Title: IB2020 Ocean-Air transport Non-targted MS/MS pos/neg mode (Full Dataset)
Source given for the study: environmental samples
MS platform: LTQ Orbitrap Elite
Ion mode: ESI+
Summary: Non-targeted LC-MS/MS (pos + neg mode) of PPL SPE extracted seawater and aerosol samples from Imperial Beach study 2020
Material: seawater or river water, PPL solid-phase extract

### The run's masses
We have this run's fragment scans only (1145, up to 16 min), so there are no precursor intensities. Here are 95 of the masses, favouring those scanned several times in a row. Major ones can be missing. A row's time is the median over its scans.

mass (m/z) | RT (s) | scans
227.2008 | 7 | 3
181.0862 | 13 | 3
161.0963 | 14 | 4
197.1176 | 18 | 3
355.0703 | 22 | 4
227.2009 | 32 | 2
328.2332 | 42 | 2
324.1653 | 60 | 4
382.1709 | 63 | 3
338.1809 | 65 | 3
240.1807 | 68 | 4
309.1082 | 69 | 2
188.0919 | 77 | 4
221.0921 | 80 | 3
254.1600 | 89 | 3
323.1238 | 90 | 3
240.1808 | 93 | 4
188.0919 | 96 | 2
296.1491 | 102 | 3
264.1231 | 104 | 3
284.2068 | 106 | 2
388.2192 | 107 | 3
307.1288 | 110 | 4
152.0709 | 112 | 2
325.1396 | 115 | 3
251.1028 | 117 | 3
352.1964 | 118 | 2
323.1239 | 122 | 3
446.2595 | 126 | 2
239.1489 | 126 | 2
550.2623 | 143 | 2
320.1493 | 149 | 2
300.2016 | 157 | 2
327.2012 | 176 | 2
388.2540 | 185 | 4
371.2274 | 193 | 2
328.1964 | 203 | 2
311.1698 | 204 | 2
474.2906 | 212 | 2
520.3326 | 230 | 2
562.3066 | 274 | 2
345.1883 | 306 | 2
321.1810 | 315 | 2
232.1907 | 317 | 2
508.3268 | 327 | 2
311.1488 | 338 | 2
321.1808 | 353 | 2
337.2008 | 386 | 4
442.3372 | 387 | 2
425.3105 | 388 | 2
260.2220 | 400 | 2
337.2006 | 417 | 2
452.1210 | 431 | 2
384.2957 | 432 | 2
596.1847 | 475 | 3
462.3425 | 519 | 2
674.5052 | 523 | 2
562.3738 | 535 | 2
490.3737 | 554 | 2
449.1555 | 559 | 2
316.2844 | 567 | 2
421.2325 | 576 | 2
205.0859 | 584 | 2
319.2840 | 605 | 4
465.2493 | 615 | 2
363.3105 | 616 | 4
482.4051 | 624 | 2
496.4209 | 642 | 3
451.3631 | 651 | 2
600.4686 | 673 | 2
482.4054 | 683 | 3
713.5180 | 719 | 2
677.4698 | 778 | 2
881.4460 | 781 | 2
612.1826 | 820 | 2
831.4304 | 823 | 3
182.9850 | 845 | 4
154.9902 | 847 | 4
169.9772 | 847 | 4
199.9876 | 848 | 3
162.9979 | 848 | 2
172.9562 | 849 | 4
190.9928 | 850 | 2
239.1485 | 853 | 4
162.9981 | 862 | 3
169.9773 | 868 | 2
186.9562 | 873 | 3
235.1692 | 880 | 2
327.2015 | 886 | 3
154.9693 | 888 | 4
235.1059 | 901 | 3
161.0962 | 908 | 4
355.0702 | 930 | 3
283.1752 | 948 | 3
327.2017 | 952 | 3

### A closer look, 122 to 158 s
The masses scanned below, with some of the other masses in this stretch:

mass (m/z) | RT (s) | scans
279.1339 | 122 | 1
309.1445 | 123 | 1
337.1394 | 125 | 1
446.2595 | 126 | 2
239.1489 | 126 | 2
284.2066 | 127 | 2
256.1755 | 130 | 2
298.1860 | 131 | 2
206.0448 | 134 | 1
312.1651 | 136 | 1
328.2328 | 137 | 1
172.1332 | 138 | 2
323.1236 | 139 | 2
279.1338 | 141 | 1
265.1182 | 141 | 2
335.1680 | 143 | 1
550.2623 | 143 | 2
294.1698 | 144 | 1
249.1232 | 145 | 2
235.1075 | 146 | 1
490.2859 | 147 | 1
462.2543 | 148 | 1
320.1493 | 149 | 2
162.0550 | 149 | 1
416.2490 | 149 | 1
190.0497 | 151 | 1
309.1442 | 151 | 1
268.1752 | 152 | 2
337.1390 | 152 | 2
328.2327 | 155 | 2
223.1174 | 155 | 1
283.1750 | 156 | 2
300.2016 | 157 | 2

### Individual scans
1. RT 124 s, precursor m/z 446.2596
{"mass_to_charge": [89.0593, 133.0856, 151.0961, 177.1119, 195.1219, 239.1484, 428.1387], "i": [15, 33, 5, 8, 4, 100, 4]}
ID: Candidate ion formulas, none certain: C18H40NO11+ 0.65. If right, neutral C18H36O11, [M+NH4]+. If C18H40NO11+: fragment formulas: 239.1484 C10H23O6+, 177.1119 C8H17O4+, 151.0961 C6H15O4+, 133.0856 C6H13O3+, 89.0593 C4H9O2+. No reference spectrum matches.

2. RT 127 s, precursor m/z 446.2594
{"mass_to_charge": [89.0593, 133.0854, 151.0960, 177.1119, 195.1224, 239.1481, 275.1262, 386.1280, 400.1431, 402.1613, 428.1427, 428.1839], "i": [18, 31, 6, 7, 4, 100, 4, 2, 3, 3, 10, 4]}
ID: Low-mass fragments fit 151.0960 C6H15O4+, 133.0854 C6H13O3+, 89.0593 C4H9O2+. Often a marker: 133.0854 (polyethylene glycol unit), 89.0593 (polyethylene glycol unit); isomers are possible. Candidate ion formulas, none certain: C18H40NO11+ 0.44. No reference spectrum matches.

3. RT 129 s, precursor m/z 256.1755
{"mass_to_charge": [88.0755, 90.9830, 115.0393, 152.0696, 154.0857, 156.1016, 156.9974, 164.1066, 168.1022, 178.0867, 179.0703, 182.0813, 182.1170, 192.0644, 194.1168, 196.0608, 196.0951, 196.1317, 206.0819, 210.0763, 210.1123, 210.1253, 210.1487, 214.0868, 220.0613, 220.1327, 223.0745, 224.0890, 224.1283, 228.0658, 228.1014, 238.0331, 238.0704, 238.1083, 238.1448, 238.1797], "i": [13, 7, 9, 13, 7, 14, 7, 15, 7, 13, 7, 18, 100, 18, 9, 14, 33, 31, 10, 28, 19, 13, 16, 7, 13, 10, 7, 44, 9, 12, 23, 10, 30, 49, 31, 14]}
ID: Best ion formula, uncertain: C10H26NO6+. This ion alone may not settle the call.

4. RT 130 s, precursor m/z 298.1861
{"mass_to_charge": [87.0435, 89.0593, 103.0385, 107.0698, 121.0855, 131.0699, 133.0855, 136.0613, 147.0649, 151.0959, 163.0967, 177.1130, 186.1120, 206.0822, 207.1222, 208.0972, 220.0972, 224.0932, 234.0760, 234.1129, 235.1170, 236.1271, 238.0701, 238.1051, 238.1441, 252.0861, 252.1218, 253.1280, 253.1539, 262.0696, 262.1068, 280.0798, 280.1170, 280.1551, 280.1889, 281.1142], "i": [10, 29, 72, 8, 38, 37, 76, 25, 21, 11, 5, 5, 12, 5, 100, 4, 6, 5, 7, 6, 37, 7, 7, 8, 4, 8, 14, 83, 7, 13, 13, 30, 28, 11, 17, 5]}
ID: C12H28NO7+; most likely C12H24O7 as [M+NH4]+. No structure assigned. (p = 0.80).
Fragment ions:
- m/z 87.0435 C4H7O2+
- m/z 89.0593 C4H9O2+
- m/z 103.0385 C4H7O3+
- m/z 107.0698 C4H11O3+
- m/z 121.0855 C5H13O3+
- m/z 131.0699 C6H11O3+
- m/z 133.0855 C6H13O3+
- m/z 147.0649 C6H11O4+
- m/z 151.0959 C6H15O4+
- m/z 163.0967 C7H15O4+
- m/z 186.1120 C9H16NO3+
- m/z 207.1222 C9H19O5+ (C3H9NO2 lost)
- m/z 235.1170 C10H19O6+
- m/z 253.1280 C10H21O7+ (C2H7N lost)
Structure candidates for C12H24O7 [M+NH4]+, most likely first:
- CCOC(=O)COCCOCCOCCOCCO: 0.26
- other: 0.74

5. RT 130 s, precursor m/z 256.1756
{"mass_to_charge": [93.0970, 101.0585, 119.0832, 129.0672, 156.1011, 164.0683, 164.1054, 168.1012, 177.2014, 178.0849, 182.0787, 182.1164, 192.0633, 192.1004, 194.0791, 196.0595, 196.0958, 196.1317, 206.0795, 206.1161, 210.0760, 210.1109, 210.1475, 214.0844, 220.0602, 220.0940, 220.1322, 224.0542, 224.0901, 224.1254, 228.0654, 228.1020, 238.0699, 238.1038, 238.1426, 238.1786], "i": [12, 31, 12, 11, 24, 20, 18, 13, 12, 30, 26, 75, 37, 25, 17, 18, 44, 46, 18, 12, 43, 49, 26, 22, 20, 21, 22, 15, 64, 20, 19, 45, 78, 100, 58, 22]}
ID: Best ion formula, uncertain: C10H26NO6+. This ion alone may not settle the call.

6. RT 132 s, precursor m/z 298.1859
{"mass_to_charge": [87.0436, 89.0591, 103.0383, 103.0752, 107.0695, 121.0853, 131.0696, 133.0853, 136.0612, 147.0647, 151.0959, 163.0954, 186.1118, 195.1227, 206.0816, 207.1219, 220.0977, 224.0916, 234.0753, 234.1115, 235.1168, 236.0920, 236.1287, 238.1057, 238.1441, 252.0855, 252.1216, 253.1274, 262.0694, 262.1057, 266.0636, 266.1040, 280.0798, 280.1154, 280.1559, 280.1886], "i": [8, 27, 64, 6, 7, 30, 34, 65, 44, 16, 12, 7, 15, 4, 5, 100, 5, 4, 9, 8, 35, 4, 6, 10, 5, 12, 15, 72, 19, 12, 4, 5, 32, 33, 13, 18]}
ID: C12H28NO7+; most likely C12H24O7 as [M+NH4]+. No structure assigned. (p = 0.80).
Fragment ions:
- m/z 87.0436 C4H7O2+
- m/z 89.0591 C4H9O2+
- m/z 103.0383 C4H7O3+
- m/z 103.0752 C5H11O2+
- m/z 107.0695 C4H11O3+
- m/z 121.0853 C5H13O3+
- m/z 131.0696 C6H11O3+
- m/z 133.0853 C6H13O3+
- m/z 147.0647 C6H11O4+
- m/z 151.0959 C6H15O4+
- m/z 163.0954 C7H15O4+
- m/z 186.1118 C9H16NO3+
- m/z 207.1219 C9H19O5+ (C3H9NO2 lost)
- m/z 235.1168 C10H19O6+
- m/z 253.1274 C10H21O7+ (C2H7N lost)
Structure candidates for C12H24O7 [M+NH4]+, most likely first:
- CCOC(=O)COCCOCCOCCOCCO: 0.26
- other: 0.74

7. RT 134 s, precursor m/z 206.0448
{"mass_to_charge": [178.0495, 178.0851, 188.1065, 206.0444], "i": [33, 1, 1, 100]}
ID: Tentatively xanthurenic acid, O=C(O)c1cc(O)c2cccc(O)c2n1 (C10H7NO4, [M+H]+). (p = 0.58).
Fragment ions:
- m/z 178.0495 C9H8NO3+ (CO lost)
- m/z 206.0444 C10H8NO4+ (precursor)
Structure candidates for C10H7NO4 [M+H]+, most likely first:
- xanthurenic acid, O=C(O)c1cc(O)c2cccc(O)c2n1: 0.58
- 6-hydroxykynurenic acid, O=C(O)c1cc(=O)c2cc(O)ccc2[nH]1: 0.05
- other: 0.37

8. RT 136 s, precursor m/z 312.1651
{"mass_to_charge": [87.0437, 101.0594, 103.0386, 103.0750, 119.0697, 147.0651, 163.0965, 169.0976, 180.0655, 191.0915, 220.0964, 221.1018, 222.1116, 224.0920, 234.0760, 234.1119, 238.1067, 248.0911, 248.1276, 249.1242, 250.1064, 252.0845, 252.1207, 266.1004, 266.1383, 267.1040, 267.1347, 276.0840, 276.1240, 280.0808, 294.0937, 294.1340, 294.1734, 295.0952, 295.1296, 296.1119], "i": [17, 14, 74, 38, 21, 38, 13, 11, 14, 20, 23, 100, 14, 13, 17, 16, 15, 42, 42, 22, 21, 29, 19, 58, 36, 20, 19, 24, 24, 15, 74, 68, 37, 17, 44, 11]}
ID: Best ion formula, uncertain: C12H26NO8+. This scan alone may not settle the call.

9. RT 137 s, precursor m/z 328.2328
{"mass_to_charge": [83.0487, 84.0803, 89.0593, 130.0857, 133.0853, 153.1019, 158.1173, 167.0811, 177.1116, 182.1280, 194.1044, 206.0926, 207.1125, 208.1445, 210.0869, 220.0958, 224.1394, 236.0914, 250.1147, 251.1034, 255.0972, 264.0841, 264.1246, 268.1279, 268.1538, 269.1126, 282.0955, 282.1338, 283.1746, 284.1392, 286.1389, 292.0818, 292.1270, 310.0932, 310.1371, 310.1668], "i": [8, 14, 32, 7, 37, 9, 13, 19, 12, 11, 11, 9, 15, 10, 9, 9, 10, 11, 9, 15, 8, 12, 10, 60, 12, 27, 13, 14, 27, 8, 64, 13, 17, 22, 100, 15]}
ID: Best ion formula, uncertain: C14H34NO7+. This scan alone may not settle the call.

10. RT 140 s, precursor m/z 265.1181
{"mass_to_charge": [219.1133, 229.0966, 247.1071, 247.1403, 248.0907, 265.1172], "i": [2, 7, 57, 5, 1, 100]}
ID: C13H17N2O4+; most likely C13H16N2O4 as [M+H]+. No structure assigned. (p = 0.74).
Fragment ions:
- m/z 229.0966 C13H13N2O2+ (2 H2O lost)
- m/z 247.1071 C13H15N2O3+ (H2O lost)
- m/z 265.1172 C13H17N2O4+ (precursor)

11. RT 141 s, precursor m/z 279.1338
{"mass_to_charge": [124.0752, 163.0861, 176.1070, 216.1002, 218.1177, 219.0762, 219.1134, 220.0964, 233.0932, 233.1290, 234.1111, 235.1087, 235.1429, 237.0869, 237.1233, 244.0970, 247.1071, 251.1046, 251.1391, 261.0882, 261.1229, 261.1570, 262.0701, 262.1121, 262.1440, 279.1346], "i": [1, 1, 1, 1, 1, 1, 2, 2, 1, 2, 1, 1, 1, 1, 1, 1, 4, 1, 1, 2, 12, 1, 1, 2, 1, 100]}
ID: Neutral losses: H2O to 261.1229, CH4O to 247.1071. Candidate ion formulas, none certain: C14H19N2O4+ 0.96. If right, neutral C14H18N2O4, [M+H]+. If C14H19N2O4+: peaks explained: 261.1229 C14H17N2O3+, 247.1071 C13H15N2O3+, 237.1233 C12H17N2O3+, 237.0869 C11H13N2O4+, 235.1429 C13H19N2O2+, 234.1111 C13H16NO3+, 220.0964 C12H14NO3+, 219.0762 C11H11N2O3+, 218.1177 C13H16NO2+, 216.1002 C13H14NO2+, 176.1070 C11H14NO+, 163.0861 C9H11N2O+, 124.0752 C7H10NO+. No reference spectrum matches.

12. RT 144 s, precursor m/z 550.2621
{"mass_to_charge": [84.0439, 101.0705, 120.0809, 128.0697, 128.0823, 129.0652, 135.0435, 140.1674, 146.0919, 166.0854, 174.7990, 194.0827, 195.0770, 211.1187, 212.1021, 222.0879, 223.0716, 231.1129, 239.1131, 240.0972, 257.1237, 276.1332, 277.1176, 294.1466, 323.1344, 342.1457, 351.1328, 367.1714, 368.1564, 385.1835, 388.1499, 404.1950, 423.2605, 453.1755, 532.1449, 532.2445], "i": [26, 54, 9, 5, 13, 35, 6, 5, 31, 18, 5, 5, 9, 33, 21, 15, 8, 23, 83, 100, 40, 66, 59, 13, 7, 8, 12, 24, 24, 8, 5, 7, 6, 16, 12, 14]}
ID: C24H36N7O8+; most likely C24H35N7O8 as [M+H]+. No structure assigned. (p = 0.99).
Fragment ions:
- m/z 84.0439 C4H6NO+
- m/z 101.0705 C4H9N2O+
- m/z 120.0809 C8H10N+
- m/z 128.0697 C6H10NO2+
- m/z 129.0652 C5H9N2O2+
- m/z 135.0435 C8H7O2+
- m/z 146.0919 C5H12N3O2+
- m/z 166.0854 C9H12NO2+
- m/z 211.1187 C9H15N4O2+
- m/z 212.1021 C9H14N3O3+
- m/z 222.0879 C12H14O4+•
- m/z 223.0716 C11H7N6+
- m/z 231.1129 C13H15N2O2+
- m/z 239.1131 C10H15N4O3+
- m/z 240.0972 C10H14N3O4+
- m/z 257.1237 C10H17N4O4+
- m/z 276.1332 C14H18N3O3+
- m/z 294.1466 C17H18N4O+•
- m/z 323.1344 C14H19N4O5+
- m/z 367.1714 C15H23N6O5+
- m/z 368.1564 C17H24N2O7+•
- m/z 385.1835 C19H29O8+
- m/z 453.1755 C23H25N4O6+
Structure candidates for C24H35N7O8 [M+H]+, most likely first:
- NC(=O)CCC(N)C(=O)NC(CCC(N)=O)C(=O)NC(CCC(N)=O)C(=O)NC(Cc1ccccc1)C(=O)O (in silico): 0.17
- CC(NC(=O)CN)C(=O)NC(CCC(N)=O)C(=O)NC(CCC(N)=O)C(=O)NC(Cc1ccccc1)C(=O)O (in silico): 0.03
- other: 0.80

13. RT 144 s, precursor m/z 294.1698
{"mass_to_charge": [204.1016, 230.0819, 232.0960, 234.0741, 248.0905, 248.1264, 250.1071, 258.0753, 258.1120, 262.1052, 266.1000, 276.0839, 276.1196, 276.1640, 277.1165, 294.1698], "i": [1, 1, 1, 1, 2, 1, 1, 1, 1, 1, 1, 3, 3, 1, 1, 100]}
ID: Reads as metal adduct ion. This scan alone may not settle the call. (p = 0.70)

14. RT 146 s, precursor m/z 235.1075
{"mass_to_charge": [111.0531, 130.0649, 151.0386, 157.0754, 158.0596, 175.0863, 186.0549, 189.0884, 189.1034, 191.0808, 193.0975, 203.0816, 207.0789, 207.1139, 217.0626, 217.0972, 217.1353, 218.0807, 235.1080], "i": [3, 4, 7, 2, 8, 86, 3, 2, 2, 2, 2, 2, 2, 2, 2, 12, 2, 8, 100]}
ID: C12H15N2O3+; most likely C12H14N2O3 as [M+H]+. No structure assigned. (p = 0.89).
Fragment ions:
- m/z 130.0649 C9H8N+
- m/z 151.0386 C8H7O3+ (C4H8N2 lost)
- m/z 158.0596 C10H8NO+ (C2H7NO2 lost)
- m/z 175.0863 C10H11N2O+ (C2H4O2 lost)
- m/z 217.0972 C12H13N2O2+ (H2O lost)
- m/z 218.0807 C12H12NO3+ (NH3 lost)
- m/z 235.1080 C12H15N2O3+ (precursor)
Structure candidates for C12H14N2O3 [M+H]+, most likely first:
- COC(=O)C(N)CC1C(=O)Nc2ccccc21 (in silico): 0.15
- COC(=O)CC1c2ccccc2NC(=O)C1N: 0.05
- COC(=O)C1CC2c3ccccc3NOC2N1: 0.05
- COC(=O)C1CC2(O)c3ccccc3NC2N1: 0.05
- other: 0.70

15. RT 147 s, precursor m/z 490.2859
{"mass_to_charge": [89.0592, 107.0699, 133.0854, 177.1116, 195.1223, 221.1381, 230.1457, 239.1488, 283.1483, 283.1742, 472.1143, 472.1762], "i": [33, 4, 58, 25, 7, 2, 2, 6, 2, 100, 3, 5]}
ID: Best ion formula, uncertain: C20H44NO12+. This spectrum alone may not be enough to confirm it. (p = 0.70).
Fragment ions:
- m/z 89.0592 C4H9O2+
- m/z 107.0699 C4H11O3+
- m/z 133.0854 C6H13O3+
- m/z 177.1116 C8H17O4+
- m/z 195.1223 C8H19O5+
- m/z 239.1488 C10H23O6+
- m/z 283.1742 C12H27O7+

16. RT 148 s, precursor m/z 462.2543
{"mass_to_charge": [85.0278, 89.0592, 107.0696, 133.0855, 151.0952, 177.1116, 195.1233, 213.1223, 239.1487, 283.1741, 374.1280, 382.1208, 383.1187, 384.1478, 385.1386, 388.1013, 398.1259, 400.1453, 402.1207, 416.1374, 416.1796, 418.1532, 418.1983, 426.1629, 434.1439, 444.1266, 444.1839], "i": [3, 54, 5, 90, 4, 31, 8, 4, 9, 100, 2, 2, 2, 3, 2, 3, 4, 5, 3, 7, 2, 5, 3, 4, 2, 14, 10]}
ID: C18H40NO12+; most likely C18H36O12 as [M+NH4]+. No structure assigned. (p = 0.95). Likely class: Organooxygen compounds.
Fragment ions:
- m/z 89.0592 C4H9O2+
- m/z 107.0696 C4H11O3+
- m/z 133.0855 C6H13O3+
- m/z 177.1116 C8H17O4+
- m/z 239.1487 C10H23O6+
- m/z 283.1741 C12H27O7+
Structure candidates for C18H36O12 [M+NH4]+, most likely first:
- OCCOCCOCCOCCOCCOCCOC1OC(CO)C(O)C(O)C1O (in silico): 0.20
- other: 0.80

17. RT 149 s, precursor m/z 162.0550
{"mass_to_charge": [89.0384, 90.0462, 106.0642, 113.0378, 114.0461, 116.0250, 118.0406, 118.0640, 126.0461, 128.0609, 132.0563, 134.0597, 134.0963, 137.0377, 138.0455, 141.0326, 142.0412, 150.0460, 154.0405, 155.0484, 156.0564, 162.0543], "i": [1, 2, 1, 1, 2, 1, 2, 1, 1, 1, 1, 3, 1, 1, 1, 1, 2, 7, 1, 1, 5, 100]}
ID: Ion formula C9H8NO2+; adduct and structure open.

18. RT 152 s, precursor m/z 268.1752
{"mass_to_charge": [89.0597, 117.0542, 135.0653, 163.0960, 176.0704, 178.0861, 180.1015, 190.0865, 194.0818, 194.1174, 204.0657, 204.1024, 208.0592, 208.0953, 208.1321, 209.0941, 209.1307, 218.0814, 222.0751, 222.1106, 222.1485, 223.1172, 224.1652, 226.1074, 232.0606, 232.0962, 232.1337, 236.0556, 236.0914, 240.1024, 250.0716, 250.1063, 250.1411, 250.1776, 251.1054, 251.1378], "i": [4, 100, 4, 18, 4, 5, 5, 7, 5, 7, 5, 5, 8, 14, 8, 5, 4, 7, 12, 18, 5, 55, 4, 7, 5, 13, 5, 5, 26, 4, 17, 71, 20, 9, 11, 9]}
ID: C11H26NO6+; most likely C11H22O6 as [M+NH4]+. No structure assigned. This scan alone may not settle the call. (p = 0.76).
Fragment ions:
- m/z 89.0597 C4H9O2+
- m/z 117.0542 C5H9O3+
- m/z 135.0653 C5H11O4+
- m/z 163.0960 C7H15O4+
- m/z 180.1015 C10H14NO2+
- m/z 223.1172 C9H19O6+ (C2H7N lost)

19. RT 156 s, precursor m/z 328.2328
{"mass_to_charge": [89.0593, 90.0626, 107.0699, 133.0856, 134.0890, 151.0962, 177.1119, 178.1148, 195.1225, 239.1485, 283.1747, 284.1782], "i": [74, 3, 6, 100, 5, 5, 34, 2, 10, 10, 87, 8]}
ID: Tentatively CCOCCOCCOCCOCCOCCOCCO (C14H30O7, [M+NH4]+). (p = 0.62). Likely class: Organooxygen compounds.
Fragment ions:
- m/z 89.0593 C4H9O2+
- m/z 107.0699 C4H11O3+
- m/z 133.0856 C6H13O3+
- m/z 151.0962 C6H15O4+
- m/z 177.1119 C8H17O4+
- m/z 195.1225 C8H19O5+
- m/z 239.1485 C10H23O6+ (C4H11NO lost)
- m/z 283.1747 C12H27O7+ (C2H7N lost)
Structure candidates for C14H30O7 [M+NH4]+, most likely first:
- CCOCCOCCOCCOCCOCCOCCO: 0.62
- other: 0.38

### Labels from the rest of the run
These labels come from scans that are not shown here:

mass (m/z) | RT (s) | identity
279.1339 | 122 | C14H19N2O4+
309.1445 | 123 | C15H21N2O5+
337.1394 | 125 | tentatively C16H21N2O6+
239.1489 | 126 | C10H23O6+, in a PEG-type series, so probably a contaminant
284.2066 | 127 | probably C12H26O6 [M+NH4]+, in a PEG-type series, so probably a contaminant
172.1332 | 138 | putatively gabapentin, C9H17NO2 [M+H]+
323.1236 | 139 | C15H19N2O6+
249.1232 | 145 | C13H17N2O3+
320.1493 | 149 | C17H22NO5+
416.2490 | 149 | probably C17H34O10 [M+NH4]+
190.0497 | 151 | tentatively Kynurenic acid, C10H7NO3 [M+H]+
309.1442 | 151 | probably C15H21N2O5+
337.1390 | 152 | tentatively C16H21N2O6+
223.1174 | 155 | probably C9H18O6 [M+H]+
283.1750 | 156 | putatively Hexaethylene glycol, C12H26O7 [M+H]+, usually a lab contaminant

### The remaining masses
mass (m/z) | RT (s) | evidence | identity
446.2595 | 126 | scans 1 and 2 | unlabelled
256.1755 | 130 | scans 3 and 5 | tentatively C10H26NO6+, in a PEG-type series, so probably a contaminant
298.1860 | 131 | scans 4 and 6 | probably C12H24O7 [M+NH4]+, in a PEG-type series, so probably a contaminant
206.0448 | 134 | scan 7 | tentatively xanthurenic acid, C10H7NO4 [M+H]+
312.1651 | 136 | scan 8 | tentatively C12H26NO8+
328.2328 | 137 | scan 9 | tentatively C14H34NO7+, in a PEG-type series, so probably a contaminant
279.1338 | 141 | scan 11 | unlabelled
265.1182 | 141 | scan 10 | probably C13H16N2O4 [M+H]+
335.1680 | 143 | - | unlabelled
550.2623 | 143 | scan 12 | probably C24H35N7O8 [M+H]+
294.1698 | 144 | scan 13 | probably a metal adduct ion
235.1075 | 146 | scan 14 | probably C12H14N2O3 [M+H]+
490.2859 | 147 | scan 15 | tentatively C20H44NO12+
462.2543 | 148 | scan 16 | probably C18H36O12 [M+NH4]+
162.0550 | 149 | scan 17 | probably C9H8NO2+
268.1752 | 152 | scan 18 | probably C11H22O6 [M+NH4]+, in a PEG-type series, so probably a contaminant
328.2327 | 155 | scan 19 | tentatively CCOCCOCCOCCOCCOCCOCCO, C14H30O7 [M+NH4]+, usually a lab contaminant
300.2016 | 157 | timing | probably [M+NH4]+ of the molecule that gives 283.1750 (putatively Hexaethylene glycol), usually a lab contaminant

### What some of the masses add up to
- At 156 s, 2 masses probably come from one molecule, putatively Hexaethylene glycol (C12H26O7), usually a lab contaminant: 283.1750 [M+H]+ and 300.2016 [M+NH4]+.